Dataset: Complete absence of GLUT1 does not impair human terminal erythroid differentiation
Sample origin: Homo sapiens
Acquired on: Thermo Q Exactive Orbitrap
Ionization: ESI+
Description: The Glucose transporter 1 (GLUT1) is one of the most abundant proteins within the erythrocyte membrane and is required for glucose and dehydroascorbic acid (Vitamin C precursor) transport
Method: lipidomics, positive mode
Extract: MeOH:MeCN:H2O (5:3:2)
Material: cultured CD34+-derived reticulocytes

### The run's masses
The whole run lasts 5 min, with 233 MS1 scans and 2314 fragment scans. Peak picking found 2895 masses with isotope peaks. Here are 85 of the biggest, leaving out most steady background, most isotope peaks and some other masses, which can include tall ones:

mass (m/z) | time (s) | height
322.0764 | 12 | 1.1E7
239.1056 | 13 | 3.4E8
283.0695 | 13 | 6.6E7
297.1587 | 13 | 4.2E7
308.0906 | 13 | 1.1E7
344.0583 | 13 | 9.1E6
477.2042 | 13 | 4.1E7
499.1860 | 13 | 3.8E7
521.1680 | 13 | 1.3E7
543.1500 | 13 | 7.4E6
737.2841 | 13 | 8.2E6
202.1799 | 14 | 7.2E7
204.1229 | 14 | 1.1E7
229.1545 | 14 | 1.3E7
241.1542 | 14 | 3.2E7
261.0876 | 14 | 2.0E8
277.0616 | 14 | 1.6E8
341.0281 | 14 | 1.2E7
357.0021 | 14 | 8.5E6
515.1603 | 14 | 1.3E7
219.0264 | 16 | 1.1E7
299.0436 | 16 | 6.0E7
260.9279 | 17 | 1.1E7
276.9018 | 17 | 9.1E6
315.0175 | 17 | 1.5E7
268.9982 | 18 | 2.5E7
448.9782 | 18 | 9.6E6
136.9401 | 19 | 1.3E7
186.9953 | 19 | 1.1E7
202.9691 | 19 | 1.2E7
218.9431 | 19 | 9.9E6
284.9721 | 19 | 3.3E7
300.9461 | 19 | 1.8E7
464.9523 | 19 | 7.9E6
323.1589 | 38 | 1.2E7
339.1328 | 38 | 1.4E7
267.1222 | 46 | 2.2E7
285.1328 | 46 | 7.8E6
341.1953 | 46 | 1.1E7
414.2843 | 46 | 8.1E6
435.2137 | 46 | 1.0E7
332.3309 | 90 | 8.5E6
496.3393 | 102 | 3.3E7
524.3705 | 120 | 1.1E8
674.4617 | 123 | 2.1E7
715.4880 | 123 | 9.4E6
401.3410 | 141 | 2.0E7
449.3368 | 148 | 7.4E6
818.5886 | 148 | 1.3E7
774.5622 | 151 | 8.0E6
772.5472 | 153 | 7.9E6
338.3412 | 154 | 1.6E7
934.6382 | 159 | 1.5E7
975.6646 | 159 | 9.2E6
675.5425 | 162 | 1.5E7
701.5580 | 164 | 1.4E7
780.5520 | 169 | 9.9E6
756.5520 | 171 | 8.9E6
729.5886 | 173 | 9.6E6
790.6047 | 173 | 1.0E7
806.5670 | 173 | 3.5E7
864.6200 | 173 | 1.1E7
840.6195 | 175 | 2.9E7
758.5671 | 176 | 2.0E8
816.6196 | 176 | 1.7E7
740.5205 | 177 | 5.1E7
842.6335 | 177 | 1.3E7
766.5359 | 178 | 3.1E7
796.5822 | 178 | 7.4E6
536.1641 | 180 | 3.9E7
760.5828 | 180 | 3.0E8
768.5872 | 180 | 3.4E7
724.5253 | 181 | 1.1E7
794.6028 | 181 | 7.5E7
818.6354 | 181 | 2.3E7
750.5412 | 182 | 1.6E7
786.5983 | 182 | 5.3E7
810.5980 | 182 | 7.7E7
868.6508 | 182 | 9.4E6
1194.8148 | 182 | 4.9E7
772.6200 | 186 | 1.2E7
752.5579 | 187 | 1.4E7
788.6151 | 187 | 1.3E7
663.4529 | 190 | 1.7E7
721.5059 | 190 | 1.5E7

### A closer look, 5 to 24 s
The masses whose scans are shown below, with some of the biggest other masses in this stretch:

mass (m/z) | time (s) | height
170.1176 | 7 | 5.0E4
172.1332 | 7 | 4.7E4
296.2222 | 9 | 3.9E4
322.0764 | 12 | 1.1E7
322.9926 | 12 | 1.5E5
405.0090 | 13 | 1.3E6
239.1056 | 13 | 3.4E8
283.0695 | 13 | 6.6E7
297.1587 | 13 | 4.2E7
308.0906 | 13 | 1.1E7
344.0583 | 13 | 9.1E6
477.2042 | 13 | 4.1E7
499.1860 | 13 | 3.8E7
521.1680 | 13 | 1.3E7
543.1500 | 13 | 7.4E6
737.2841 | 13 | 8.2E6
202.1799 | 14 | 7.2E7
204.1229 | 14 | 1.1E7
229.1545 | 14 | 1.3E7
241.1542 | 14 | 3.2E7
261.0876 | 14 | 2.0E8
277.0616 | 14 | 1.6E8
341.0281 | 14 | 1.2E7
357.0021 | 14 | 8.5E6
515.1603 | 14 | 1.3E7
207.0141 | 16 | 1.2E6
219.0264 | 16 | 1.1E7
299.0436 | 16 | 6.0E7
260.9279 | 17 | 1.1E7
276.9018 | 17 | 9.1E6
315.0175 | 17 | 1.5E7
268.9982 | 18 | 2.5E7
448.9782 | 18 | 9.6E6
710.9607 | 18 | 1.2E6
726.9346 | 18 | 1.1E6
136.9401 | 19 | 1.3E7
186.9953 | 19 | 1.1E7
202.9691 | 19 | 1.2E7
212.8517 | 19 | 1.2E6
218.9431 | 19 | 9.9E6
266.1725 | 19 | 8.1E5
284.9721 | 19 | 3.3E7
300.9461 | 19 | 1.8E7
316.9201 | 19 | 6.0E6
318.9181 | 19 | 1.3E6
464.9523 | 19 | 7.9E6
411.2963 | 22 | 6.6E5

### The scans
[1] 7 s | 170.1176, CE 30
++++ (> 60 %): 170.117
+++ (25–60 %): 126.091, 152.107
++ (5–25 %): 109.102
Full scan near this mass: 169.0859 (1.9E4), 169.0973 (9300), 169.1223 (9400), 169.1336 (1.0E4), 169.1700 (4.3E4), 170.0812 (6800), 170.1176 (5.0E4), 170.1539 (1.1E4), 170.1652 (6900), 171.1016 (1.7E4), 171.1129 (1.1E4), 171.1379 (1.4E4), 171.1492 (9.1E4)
Ion formula C9H16NO2+; adduct and structure open. Estimated probability 0.96.
Peak formulas, by exact mass: 170.117 precursor; 152.107 C9H14NO+ (H2O lost); 126.091 C7H12NO+ (C2H4O lost); 109.102 C8H13+ (CH3NO2 lost)

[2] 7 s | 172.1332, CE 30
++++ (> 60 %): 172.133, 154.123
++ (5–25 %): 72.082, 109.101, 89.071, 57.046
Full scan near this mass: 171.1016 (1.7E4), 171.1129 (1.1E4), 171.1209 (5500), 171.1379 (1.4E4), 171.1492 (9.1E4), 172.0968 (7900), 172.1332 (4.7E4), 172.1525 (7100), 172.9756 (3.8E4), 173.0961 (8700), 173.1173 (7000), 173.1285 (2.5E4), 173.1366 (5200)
Likely formula C9H17NO2 ([M+H]+, ion C9H18NO2+). Estimated probability 0.71.
Candidates for C9H17NO2 [M+H]+, with the chance of each: gabapentin, NCC1(CC(=O)O)CCCCC1, p=0.34; 3-(3-hydroxybutan-2-yl)piperidin-2-one, CC(O)C(C)C1CCCNC1=O, p=0.04; none of these, p=0.62
Peak formulas, by exact mass: 172.133 precursor; 154.123 C9H16NO+ (H2O lost); 109.101 C8H13+ (CH5NO2 lost); 72.082 C4H10N+

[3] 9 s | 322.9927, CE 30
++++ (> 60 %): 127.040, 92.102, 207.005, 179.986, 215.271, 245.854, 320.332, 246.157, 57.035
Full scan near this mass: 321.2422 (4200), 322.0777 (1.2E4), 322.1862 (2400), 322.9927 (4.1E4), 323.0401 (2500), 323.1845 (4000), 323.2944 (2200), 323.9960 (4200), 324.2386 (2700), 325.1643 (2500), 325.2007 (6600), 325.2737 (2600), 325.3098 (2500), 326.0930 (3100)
Best ion formula, uncertain: C6H13O11P2+. A better scan would help confirm this. Much of the strong signal is not assigned to this ion.

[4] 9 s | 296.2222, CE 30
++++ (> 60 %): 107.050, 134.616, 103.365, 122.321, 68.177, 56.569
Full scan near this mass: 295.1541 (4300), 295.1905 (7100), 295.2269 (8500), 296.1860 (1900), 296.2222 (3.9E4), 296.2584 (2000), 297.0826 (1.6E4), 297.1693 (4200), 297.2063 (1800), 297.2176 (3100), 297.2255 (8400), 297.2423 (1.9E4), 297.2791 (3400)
Best ion formula, uncertain: C17H30NO3+. A better scan would help confirm this. Much of the strong signal is not assigned to this ion.

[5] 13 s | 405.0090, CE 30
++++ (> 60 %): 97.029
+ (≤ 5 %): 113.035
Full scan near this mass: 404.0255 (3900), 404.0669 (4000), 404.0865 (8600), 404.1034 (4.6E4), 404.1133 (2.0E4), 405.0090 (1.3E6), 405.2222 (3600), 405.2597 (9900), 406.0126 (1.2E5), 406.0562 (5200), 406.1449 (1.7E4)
Neutral formula C9H14N2O12P2 ([M+H]+); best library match Uridine 5'-diphosphate, SMILES OP(=O)(O)OP(=O)(O)OCC1OC(n2ccc(=O)[nH]c2=O)C(O)C1O. Belongs to Pyrimidine nucleotides.
Peak formulas, by exact mass: 113.035 C4H5N2O2+ from *n1ccc(=O)[nH]c1=O; 97.029 C5H5O2+

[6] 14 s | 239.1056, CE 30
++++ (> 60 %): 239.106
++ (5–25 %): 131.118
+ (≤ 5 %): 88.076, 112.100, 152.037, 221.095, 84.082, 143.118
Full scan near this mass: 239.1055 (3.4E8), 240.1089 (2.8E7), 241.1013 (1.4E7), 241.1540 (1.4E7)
Level 3: C8H18N2O4S | [M+H]+ | 4-(2-Hydroxyethyl)-1-piperazineethanesulfonic acid or isomer | O=S(=O)([O-])CCN1CC[NH+](CCO)CC1. Class: Organoheterocyclic compounds > Diazinanes.
Peak formulas, by exact mass: 239.106 precursor; 152.037 C4H10NO3S+ (C4H9NO lost); 143.118 C7H15N2O+ (CH4O3S lost); 131.118 C6H15N2O+; 88.076 C4H10NO+; 84.082 C5H10N+

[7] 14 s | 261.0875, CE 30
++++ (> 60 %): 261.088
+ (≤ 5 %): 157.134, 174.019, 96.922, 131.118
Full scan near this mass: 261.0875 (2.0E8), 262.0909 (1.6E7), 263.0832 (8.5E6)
Appears at about the same time as scan 6, and the two masses fit one molecule, C8H18N2O4S, as [M+H]+ there and [M+Na]+ here. 4-(2-Hydroxyethyl)-1-piperazineethanesulfonic acid, O=S(=O)(O)CCN1CCN(CCO)CC1; C8H18N2O4S, [M+Na]+. No standard was run. Estimated probability 0.95. Class: Diazinanes.
Candidates for C8H18N2O4S [M+Na]+, with the chance of each: 4-(2-Hydroxyethyl)-1-piperazineethanesulfonic acid, O=S(=O)(O)CCN1CCN(CCO)CC1, p=0.95; none of these, p=0.05
Peak formulas, by exact mass: 261.088 precursor; 174.019 C4H9NNaO3S+ (C4H9NO lost); 157.134 C8H17N2O+ from *CCN1CCN(CCO)CC1; 131.118 C6H15N2O+ from *N1CCN(CCO)CC1

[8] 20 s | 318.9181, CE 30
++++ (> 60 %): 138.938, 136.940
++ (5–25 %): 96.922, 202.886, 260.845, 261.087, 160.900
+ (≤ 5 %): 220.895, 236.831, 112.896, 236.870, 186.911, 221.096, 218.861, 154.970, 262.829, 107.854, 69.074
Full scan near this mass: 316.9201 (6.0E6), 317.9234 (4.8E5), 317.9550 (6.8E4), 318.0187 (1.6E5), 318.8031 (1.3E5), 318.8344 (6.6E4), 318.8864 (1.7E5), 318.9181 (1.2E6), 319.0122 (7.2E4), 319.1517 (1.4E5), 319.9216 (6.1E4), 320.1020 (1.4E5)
Likely inorganic or metal-containing ion. Estimated probability 0.80.

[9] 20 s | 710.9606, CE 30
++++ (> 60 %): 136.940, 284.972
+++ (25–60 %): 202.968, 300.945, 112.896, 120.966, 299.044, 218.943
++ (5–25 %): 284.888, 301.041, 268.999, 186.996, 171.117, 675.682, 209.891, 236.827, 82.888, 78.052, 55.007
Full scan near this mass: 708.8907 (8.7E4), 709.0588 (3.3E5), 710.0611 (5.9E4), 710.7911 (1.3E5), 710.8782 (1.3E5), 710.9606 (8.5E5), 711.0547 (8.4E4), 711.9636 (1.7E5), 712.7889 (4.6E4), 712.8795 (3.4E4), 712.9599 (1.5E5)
Reads as salt cluster ion (C14H24O18PNa7K+). Estimated probability 0.83.

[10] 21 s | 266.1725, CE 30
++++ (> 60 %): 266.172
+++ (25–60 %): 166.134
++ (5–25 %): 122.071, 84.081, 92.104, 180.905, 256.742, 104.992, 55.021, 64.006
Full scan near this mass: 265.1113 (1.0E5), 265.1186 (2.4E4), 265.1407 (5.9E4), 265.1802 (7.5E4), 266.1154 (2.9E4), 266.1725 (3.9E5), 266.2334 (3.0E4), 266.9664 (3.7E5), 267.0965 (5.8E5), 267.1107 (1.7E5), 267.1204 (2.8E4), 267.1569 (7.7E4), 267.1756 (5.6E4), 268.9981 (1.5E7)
No formula scored well. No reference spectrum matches.

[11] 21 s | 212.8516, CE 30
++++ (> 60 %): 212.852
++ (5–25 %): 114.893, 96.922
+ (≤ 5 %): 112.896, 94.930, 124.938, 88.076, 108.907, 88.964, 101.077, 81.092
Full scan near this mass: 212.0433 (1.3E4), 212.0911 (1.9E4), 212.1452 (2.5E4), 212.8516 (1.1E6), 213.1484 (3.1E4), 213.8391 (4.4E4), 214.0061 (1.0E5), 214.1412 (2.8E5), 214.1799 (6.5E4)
Likely inorganic or metal-containing ion. Estimated probability 0.80.

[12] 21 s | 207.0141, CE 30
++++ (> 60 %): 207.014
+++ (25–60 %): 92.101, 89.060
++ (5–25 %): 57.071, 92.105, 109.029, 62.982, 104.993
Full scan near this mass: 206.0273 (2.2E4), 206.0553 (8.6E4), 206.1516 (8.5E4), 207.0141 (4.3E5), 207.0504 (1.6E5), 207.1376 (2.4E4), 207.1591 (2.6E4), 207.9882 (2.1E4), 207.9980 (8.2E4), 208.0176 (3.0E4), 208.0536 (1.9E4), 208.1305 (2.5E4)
Ion formula C5H9KN2NaO3+; adduct and structure open. Another ion of the same compound would help confirm this.

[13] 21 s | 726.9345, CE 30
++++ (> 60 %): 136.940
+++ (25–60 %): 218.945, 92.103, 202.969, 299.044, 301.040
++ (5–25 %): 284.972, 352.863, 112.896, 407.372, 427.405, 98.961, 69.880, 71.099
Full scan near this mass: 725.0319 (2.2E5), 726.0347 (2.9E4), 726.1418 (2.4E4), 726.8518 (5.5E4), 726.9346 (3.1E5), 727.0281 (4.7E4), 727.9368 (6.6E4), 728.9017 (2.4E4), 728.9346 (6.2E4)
Reads as salt cluster ion (C14H24O18PNa6K2+). A better scan would help confirm this. Estimated probability 0.76.

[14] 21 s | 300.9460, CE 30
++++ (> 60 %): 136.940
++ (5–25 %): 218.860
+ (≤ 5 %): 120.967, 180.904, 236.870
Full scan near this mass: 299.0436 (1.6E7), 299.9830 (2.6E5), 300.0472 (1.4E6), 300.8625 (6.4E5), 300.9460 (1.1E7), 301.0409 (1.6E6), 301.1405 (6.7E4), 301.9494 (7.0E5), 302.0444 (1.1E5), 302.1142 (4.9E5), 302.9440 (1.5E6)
Reads as salt cluster ion (C6H9O6Na2K2+). Estimated probability 0.97.

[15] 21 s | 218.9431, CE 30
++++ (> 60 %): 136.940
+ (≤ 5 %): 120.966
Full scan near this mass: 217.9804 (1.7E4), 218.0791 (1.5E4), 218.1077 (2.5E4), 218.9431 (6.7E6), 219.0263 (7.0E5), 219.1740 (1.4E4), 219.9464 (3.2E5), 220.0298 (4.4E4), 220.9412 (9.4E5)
Likely inorganic or metal-containing ion. Estimated probability 0.80.

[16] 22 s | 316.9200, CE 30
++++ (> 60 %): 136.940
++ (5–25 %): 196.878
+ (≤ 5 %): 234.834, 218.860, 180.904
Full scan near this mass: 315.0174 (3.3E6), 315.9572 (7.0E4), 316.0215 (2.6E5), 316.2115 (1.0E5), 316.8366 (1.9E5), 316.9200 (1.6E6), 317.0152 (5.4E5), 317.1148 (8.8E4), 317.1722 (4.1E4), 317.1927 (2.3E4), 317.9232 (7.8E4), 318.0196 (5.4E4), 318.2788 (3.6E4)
Likely inorganic or metal-containing ion. Estimated probability 0.80.

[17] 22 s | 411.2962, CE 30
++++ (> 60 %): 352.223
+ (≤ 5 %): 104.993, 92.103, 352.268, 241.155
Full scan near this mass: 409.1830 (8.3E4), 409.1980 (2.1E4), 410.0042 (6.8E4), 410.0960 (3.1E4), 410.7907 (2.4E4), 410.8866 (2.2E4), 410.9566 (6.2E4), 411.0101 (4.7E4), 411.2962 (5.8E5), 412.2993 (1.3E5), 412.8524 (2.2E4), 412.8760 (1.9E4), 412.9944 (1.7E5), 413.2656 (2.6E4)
Ranked ion formulas (unconfirmed): C21H39N4O4+ 0.32. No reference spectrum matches.

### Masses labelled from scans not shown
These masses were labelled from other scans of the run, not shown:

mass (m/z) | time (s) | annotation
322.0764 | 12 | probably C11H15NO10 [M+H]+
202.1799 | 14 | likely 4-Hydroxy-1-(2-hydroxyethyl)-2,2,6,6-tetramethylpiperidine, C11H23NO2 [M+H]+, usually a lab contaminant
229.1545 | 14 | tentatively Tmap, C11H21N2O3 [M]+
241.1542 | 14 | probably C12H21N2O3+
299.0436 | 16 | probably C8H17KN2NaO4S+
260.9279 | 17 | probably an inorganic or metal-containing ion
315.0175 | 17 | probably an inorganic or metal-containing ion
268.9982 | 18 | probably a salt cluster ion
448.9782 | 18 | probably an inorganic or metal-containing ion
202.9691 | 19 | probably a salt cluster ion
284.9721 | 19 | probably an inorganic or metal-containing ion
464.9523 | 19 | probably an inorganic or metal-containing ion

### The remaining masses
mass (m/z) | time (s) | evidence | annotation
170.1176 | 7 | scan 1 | C9H16NO2+
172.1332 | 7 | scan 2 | probably C9H17NO2 [M+H]+
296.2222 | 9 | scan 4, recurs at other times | tentatively C17H30NO3+ (the spectrum may be mixed) (perhaps background, or a peak's tail)
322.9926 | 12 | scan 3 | tentatively C6H13O11P2+ (the spectrum may be mixed)
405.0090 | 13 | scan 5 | putatively Uridine 5'-diphosphate, C9H14N2O12P2 [M+H]+
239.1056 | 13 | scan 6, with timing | probably [M+H]+ of the molecule that gives 261.0876 (C8H18N2O4S), usually a lab contaminant
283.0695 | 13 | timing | probably [M+2Na-H]+ of the molecule that gives 261.0876 (C8H18N2O4S), usually a lab contaminant
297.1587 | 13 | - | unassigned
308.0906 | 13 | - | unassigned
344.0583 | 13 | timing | probably [M+Na]+ of the molecule that gives 322.0764 (C11H15NO10)
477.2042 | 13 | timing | probably [2M+H]+ of the molecule that gives 261.0876 (C8H18N2O4S), usually a lab contaminant
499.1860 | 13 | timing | probably [2M+Na]+ of the molecule that gives 261.0876 (C8H18N2O4S), usually a lab contaminant
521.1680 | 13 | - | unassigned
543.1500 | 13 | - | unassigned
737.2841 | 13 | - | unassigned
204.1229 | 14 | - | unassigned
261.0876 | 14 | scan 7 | 4-(2-Hydroxyethyl)-1-piperazineethanesulfonic acid, C8H18N2O4S [M+Na]+, usually a lab contaminant
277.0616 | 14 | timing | probably [M+K]+ of the molecule that gives 261.0876 (C8H18N2O4S), usually a lab contaminant
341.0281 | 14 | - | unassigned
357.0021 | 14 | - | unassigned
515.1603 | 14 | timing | probably [2M+K]+ of the molecule that gives 261.0876 (C8H18N2O4S), usually a lab contaminant
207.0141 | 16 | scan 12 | probably C5H9KN2NaO3+
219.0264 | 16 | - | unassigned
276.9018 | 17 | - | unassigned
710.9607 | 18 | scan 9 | probably a salt cluster ion
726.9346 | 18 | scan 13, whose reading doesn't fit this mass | unassigned
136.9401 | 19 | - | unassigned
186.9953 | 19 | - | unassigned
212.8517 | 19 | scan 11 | probably an inorganic or metal-containing ion
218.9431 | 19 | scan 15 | probably an inorganic or metal-containing ion
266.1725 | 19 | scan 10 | unassigned
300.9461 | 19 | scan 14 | probably a salt cluster ion
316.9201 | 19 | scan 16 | probably an inorganic or metal-containing ion
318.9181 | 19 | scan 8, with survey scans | probably an isotope peak of 316.9201
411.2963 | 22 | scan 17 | unassigned

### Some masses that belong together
- At 12 s, 2 masses probably come from one molecule, C11H15NO10: 322.0764 [M+H]+ and 344.0583 [M+Na]+.
- At 14 s, 7 masses probably come from one molecule, 4-(2-Hydroxyethyl)-1-piperazineethanesulfonic acid (C8H18N2O4S), usually a lab contaminant: 261.0876 [M+Na]+, 239.1056 [M+H]+, 277.0616 [M+K]+, 283.0695 [M+2Na-H]+, 477.2042 [2M+H]+, 499.1860 [2M+Na]+ and 515.1603 [2M+K]+.